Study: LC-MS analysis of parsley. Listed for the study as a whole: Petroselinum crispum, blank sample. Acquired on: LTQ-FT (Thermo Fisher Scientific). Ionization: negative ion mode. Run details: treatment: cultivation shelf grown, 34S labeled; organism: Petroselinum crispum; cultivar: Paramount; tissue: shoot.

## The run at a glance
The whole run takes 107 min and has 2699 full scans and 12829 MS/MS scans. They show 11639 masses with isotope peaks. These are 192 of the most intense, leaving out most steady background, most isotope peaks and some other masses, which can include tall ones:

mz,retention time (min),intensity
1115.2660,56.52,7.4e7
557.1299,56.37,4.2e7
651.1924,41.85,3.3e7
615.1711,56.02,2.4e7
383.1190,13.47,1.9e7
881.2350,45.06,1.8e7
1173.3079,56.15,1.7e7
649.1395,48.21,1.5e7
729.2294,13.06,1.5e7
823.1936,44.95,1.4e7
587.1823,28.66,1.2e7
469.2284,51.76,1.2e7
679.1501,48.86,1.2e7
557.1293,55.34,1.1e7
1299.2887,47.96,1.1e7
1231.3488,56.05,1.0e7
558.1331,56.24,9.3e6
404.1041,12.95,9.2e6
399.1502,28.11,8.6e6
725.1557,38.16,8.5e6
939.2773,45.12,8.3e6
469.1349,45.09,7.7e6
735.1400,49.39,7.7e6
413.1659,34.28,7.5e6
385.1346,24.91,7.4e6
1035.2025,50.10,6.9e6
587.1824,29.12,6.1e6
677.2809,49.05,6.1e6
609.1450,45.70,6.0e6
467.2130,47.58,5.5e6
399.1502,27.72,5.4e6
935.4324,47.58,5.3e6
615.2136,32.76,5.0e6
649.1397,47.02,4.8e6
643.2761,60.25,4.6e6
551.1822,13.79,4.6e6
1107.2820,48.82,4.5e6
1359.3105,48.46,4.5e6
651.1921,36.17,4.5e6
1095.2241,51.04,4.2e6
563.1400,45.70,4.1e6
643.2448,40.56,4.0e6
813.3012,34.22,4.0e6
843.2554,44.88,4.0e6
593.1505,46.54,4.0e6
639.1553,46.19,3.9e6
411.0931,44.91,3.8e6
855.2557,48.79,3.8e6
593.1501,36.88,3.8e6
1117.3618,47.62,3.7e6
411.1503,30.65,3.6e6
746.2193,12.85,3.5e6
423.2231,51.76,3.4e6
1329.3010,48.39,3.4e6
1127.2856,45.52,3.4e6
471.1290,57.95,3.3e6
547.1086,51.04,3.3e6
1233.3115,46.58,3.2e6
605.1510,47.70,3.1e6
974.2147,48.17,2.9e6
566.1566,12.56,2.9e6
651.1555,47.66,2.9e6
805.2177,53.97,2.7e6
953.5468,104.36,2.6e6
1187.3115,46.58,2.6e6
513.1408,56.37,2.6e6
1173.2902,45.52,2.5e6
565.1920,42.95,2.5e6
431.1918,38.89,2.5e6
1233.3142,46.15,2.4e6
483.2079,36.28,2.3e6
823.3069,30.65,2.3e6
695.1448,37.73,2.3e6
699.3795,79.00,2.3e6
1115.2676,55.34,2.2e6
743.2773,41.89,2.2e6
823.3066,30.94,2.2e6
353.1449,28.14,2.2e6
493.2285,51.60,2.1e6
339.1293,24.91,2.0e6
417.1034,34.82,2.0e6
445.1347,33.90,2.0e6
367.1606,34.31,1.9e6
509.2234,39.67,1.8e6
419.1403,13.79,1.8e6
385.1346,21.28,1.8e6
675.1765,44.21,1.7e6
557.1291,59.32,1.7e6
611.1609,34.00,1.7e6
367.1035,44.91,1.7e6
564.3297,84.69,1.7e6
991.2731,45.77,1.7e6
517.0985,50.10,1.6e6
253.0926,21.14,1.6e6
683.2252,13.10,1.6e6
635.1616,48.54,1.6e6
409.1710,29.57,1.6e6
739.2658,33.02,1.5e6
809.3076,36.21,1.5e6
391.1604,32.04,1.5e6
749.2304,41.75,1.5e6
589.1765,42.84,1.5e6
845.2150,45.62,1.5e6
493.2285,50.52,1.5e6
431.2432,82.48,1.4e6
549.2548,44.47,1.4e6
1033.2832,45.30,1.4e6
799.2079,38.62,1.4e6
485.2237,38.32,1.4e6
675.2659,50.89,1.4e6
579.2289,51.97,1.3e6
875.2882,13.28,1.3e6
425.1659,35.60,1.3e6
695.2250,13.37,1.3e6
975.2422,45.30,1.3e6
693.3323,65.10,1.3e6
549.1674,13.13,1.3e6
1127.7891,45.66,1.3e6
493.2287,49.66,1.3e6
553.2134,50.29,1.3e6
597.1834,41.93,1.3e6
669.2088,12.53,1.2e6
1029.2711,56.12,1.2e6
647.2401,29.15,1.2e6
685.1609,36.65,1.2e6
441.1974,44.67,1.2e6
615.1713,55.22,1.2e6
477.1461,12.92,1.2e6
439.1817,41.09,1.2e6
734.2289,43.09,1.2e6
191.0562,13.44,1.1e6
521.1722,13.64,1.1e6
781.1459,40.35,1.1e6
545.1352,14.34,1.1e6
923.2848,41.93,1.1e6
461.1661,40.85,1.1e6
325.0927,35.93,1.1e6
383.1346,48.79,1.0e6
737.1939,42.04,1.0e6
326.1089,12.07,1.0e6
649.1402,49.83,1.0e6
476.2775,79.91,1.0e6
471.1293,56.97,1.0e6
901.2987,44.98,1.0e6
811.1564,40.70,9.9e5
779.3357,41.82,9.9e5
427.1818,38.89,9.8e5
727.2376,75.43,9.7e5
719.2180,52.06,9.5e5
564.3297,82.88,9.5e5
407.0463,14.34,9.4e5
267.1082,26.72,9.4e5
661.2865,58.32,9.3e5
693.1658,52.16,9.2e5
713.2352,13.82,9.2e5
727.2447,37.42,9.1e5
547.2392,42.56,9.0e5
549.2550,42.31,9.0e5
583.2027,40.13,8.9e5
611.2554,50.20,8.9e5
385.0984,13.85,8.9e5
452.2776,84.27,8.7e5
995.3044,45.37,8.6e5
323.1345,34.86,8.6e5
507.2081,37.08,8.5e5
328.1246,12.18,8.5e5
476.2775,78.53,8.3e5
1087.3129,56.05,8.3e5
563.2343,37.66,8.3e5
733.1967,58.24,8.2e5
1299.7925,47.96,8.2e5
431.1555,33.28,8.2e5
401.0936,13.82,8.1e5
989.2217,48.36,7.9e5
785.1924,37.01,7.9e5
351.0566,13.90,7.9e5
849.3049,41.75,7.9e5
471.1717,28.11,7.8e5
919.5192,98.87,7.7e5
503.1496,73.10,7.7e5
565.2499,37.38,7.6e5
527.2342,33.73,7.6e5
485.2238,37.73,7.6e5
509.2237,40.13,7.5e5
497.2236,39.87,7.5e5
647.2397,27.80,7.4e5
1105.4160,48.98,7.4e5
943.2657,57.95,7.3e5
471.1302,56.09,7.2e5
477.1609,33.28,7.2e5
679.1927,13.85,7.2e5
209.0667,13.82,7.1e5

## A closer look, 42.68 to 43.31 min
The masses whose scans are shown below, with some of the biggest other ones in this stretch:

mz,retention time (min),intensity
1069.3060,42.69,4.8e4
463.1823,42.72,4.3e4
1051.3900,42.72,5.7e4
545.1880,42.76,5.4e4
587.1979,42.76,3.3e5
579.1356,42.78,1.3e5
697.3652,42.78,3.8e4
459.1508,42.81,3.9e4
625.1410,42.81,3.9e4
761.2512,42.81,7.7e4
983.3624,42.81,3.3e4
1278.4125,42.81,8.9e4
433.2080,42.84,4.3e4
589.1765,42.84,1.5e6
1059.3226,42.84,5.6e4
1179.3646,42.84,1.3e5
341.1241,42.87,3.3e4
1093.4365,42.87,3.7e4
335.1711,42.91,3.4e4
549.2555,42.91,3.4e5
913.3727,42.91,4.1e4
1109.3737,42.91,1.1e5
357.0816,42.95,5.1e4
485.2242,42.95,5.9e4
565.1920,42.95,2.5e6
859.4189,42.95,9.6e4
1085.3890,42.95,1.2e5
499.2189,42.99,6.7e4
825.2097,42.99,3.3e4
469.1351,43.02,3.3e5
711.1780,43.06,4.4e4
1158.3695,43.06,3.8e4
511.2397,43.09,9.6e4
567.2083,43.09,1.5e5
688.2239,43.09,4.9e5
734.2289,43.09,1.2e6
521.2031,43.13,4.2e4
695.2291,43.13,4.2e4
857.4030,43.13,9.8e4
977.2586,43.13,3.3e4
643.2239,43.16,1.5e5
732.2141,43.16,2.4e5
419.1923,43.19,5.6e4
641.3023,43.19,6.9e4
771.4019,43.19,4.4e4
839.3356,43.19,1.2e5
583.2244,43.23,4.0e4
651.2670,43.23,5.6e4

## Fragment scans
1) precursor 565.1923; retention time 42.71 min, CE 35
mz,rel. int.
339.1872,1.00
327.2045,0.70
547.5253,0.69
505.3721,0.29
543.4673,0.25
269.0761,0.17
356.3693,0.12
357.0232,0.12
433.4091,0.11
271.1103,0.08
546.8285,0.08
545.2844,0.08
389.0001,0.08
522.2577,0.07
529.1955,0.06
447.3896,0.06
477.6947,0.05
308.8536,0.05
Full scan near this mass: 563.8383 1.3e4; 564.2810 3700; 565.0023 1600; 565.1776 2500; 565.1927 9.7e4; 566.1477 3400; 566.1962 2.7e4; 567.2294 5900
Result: Tentative composition C27H33O13-. A better scan would help confirm this. Much of the strong signal is not assigned to this ion.

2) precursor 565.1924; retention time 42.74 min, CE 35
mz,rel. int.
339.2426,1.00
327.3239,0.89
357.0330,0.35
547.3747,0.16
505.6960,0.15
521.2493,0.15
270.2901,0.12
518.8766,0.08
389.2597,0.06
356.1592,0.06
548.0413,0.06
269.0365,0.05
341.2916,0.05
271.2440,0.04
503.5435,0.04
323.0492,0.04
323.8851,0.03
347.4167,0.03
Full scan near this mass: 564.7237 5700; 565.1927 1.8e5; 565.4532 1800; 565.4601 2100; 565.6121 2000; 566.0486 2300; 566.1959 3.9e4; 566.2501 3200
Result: Tentative composition C27H33O13-. A better scan would help confirm this. Much of the strong signal is not assigned to this ion.

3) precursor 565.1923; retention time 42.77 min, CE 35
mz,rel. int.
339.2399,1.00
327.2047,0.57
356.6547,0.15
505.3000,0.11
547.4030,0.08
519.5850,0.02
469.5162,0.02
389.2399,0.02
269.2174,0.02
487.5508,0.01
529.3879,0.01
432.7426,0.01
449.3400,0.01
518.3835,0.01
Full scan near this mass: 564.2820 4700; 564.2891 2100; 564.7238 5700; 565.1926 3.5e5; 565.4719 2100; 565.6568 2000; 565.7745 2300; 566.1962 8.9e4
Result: Tentative composition C27H33O13-. A better scan would help confirm this. Much of the strong signal is not assigned to this ion.

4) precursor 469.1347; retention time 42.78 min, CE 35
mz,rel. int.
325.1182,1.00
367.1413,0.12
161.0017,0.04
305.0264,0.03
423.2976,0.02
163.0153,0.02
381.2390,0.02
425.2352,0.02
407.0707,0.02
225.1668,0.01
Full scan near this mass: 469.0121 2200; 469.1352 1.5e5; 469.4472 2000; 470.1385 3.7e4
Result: Tentative composition C21H25O12-. A better scan would help confirm this. Much of the strong signal is not assigned to this ion.

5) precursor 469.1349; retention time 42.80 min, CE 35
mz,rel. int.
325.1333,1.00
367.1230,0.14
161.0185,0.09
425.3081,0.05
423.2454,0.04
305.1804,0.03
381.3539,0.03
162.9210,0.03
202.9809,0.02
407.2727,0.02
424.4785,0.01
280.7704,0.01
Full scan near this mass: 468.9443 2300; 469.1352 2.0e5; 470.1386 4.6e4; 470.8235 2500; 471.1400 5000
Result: Tentative composition C21H25O12-. A better scan would help confirm this. Much of the strong signal is not assigned to this ion.

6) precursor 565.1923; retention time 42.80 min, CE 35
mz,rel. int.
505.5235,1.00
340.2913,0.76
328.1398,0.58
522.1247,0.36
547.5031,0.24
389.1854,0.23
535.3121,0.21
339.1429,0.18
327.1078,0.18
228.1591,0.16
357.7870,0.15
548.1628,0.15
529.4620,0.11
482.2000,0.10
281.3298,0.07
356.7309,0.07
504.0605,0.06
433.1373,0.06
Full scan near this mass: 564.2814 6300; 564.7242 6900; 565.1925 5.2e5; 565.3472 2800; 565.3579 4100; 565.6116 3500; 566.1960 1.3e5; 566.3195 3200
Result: Tentative composition C27H33O13-. A better scan would help confirm this. Much of the strong signal is not assigned to this ion.

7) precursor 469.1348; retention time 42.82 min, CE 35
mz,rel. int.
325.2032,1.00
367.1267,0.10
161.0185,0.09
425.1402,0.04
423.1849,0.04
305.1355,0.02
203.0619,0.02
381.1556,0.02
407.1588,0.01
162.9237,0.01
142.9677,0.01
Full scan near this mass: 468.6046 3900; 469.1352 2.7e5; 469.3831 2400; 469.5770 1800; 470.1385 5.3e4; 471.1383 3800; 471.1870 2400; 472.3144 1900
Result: Tentative composition C21H25O12-. A better scan would help confirm this. Much of the strong signal is not assigned to this ion.

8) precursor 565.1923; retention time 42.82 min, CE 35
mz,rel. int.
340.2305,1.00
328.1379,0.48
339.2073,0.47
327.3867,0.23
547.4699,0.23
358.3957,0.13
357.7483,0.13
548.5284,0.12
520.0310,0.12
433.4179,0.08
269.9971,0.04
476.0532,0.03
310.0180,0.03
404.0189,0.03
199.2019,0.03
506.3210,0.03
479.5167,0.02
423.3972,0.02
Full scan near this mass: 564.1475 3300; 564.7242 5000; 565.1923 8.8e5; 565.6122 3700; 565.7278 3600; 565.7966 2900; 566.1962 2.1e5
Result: Tentative composition C27H33O13-. A better scan would help confirm this. Much of the strong signal is not assigned to this ion.

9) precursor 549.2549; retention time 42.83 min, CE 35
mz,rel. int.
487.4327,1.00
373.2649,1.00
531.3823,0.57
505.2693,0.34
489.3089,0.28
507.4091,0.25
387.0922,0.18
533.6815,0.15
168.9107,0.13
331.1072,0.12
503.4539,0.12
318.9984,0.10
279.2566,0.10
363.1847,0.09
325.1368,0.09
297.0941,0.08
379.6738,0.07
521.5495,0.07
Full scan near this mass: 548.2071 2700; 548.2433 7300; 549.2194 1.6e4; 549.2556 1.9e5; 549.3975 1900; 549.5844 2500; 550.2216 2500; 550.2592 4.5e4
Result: Tentative composition C25H41O13-. A better scan would help confirm this. Much of the strong signal is not assigned to this ion.

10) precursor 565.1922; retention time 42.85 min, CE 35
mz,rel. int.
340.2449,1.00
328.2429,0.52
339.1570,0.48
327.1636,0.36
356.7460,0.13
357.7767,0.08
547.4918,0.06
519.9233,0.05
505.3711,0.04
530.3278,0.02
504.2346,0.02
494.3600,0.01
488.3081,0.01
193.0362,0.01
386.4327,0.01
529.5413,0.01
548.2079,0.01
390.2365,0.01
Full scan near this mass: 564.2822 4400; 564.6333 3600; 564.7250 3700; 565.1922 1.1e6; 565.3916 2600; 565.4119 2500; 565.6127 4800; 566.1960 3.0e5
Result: Tentative composition C27H33O13-. A better scan would help confirm this.

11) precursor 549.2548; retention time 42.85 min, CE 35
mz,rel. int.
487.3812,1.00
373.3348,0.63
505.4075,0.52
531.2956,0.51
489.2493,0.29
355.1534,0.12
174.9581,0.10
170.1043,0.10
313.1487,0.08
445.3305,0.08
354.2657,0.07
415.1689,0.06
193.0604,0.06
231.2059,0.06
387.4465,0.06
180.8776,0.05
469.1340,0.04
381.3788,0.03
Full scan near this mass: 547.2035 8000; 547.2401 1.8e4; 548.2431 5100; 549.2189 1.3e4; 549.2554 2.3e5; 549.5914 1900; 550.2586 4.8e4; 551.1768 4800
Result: Tentative composition C25H41O13-. A better scan would help confirm this. Much of the strong signal is not assigned to this ion.

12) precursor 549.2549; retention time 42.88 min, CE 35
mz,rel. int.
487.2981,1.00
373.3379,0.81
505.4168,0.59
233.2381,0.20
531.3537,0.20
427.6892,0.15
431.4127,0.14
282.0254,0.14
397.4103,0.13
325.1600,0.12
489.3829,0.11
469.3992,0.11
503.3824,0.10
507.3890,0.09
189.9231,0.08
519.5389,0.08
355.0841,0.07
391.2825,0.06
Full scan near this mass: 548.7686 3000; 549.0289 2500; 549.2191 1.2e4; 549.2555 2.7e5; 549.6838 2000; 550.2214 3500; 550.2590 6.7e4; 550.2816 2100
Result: Tentative composition C25H41O13-. A better scan would help confirm this. Much of the strong signal is not assigned to this ion.

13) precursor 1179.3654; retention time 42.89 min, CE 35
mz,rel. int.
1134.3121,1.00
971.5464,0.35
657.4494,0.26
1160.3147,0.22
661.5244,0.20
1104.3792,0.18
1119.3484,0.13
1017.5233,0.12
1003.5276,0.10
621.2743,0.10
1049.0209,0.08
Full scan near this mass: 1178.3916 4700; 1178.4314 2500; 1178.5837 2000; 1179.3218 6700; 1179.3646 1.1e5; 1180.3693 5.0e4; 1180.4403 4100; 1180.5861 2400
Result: Precursor loses C2H7N to 1134.3121, C2H4O2 to 1119.3484. No formula scored well. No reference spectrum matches.

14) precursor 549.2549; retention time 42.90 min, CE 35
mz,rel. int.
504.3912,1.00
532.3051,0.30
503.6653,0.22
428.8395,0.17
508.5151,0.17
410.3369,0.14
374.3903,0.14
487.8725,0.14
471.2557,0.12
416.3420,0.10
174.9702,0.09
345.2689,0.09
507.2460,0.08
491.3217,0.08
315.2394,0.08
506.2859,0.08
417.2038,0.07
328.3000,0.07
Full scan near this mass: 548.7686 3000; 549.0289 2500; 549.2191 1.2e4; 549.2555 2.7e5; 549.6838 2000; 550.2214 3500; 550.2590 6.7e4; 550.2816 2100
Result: Tentative composition C25H41O13-. A better scan would help confirm this. Much of the strong signal is not assigned to this ion.

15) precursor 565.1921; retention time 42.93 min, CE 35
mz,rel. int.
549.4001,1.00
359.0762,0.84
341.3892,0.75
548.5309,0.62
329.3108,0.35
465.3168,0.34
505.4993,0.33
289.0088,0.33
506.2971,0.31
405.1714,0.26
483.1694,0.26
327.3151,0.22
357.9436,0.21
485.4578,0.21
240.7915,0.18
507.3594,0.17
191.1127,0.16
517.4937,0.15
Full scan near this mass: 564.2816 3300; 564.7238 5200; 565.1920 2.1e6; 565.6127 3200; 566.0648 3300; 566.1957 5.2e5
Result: Tentative composition C27H33O13-. Much of the strong signal is not assigned to this ion.

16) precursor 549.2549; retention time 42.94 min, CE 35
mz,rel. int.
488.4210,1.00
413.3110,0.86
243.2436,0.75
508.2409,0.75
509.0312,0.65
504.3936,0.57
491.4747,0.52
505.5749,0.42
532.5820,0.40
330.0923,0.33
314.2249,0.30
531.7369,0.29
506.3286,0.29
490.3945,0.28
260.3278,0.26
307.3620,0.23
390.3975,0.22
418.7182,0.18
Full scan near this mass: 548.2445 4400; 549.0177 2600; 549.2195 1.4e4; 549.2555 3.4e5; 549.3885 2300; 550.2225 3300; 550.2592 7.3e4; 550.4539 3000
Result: Tentative composition C25H41O13-. A better scan would help confirm this. Much of the strong signal is not assigned to this ion.

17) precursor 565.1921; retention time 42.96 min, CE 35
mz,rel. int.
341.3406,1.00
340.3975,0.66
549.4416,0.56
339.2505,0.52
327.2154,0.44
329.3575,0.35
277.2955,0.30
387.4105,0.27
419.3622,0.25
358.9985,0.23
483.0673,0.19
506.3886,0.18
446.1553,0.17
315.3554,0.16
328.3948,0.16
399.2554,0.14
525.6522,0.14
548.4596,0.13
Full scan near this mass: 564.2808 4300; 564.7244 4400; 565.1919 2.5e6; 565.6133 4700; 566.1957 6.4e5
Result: Tentative composition C27H33O13-. Much of the strong signal is not assigned to this ion.

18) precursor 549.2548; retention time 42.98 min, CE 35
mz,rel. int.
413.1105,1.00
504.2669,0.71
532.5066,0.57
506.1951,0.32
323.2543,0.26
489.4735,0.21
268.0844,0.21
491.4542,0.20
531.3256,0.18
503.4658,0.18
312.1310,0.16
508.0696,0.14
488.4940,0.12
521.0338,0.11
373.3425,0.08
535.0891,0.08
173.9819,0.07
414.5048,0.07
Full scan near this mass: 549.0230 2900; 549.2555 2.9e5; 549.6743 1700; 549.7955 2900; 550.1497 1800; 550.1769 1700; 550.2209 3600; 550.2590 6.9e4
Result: Tentative composition C25H41O13-. A better scan would help confirm this. Much of the strong signal is not assigned to this ion.

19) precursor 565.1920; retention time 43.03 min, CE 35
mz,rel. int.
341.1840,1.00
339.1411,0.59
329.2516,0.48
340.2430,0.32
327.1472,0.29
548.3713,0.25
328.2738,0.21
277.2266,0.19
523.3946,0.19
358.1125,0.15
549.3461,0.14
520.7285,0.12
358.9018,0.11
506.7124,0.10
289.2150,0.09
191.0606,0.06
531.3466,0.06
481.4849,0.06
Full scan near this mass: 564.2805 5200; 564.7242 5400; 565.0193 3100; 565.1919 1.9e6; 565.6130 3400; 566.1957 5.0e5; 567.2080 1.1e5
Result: Composition C27H33O13-; not identified further. A better scan would help confirm this.

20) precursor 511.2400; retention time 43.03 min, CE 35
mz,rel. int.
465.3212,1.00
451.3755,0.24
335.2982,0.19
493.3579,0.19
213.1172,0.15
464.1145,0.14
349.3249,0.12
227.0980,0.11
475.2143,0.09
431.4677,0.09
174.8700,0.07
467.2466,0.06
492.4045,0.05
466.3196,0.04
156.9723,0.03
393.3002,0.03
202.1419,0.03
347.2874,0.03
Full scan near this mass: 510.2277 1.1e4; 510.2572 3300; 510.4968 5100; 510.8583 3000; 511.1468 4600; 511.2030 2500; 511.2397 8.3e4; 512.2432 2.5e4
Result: Tentative composition C22H39O13-. A better scan would help confirm this. Much of the strong signal is not assigned to this ion.

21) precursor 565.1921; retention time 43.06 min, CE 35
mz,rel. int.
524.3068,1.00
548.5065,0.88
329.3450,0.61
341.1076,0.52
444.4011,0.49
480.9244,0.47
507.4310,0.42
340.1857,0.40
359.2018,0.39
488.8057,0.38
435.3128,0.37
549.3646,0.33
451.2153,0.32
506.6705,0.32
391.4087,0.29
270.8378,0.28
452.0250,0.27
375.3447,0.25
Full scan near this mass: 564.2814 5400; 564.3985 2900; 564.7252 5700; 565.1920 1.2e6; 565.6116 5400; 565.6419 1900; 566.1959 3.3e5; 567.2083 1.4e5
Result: Tentative composition C27H33O13-. Much of the strong signal is not assigned to this ion.

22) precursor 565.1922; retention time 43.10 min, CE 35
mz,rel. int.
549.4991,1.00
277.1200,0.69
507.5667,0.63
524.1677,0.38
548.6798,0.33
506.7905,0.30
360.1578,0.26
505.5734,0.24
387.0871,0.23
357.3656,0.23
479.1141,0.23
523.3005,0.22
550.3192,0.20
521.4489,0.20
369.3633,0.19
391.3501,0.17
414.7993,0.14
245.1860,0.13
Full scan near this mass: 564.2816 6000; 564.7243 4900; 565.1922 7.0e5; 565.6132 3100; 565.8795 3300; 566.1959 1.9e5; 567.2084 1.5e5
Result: Composition C27H33O13-; not identified further. A better scan would help confirm this. Much of the strong signal is not assigned to this ion.

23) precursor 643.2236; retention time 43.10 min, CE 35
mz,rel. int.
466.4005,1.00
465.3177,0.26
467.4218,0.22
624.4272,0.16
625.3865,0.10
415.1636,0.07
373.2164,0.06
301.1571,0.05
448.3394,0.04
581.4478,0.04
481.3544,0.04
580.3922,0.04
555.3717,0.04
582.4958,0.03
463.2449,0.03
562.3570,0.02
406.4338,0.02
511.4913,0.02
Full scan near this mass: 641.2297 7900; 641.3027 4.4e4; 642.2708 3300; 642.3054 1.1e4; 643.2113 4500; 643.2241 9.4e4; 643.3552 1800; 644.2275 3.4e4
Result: Tentative composition C29H39O16-. Much of the strong signal is not assigned to this ion.

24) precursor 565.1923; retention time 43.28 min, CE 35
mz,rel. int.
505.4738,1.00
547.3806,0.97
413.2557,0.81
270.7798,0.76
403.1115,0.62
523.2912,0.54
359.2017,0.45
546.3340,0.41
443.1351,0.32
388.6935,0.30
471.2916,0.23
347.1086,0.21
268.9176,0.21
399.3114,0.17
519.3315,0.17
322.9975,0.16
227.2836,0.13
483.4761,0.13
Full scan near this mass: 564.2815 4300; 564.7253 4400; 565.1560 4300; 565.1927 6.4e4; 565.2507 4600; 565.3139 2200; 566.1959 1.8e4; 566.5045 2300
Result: Tentative composition C27H33O13-. Much of the strong signal is not assigned to this ion.

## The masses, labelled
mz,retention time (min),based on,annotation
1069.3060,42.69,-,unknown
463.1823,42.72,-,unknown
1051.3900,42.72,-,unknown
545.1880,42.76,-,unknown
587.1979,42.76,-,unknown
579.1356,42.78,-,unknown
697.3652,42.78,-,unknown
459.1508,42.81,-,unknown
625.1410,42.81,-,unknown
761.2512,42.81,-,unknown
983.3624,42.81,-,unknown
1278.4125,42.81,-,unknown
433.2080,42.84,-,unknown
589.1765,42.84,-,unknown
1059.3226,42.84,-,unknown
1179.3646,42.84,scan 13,unknown
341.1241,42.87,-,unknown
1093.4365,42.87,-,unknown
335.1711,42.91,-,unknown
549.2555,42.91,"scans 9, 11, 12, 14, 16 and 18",tentatively C25H41O13- (the spectrum may be mixed)
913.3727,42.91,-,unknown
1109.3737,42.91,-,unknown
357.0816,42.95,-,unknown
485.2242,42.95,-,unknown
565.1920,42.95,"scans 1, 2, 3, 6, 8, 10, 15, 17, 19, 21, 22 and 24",tentatively C27H33O13- (the spectrum may be mixed)
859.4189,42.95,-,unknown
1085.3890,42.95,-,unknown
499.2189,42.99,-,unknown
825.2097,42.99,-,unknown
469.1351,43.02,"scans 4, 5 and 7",tentatively C21H25O12- (the spectrum may be mixed)
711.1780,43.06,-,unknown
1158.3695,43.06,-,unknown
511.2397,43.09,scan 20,tentatively C22H39O13- (the spectrum may be mixed)
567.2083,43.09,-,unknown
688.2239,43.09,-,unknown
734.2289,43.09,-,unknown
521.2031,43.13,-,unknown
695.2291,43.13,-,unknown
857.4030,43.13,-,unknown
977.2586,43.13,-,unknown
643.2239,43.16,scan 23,tentatively C29H39O16- (the spectrum may be mixed)
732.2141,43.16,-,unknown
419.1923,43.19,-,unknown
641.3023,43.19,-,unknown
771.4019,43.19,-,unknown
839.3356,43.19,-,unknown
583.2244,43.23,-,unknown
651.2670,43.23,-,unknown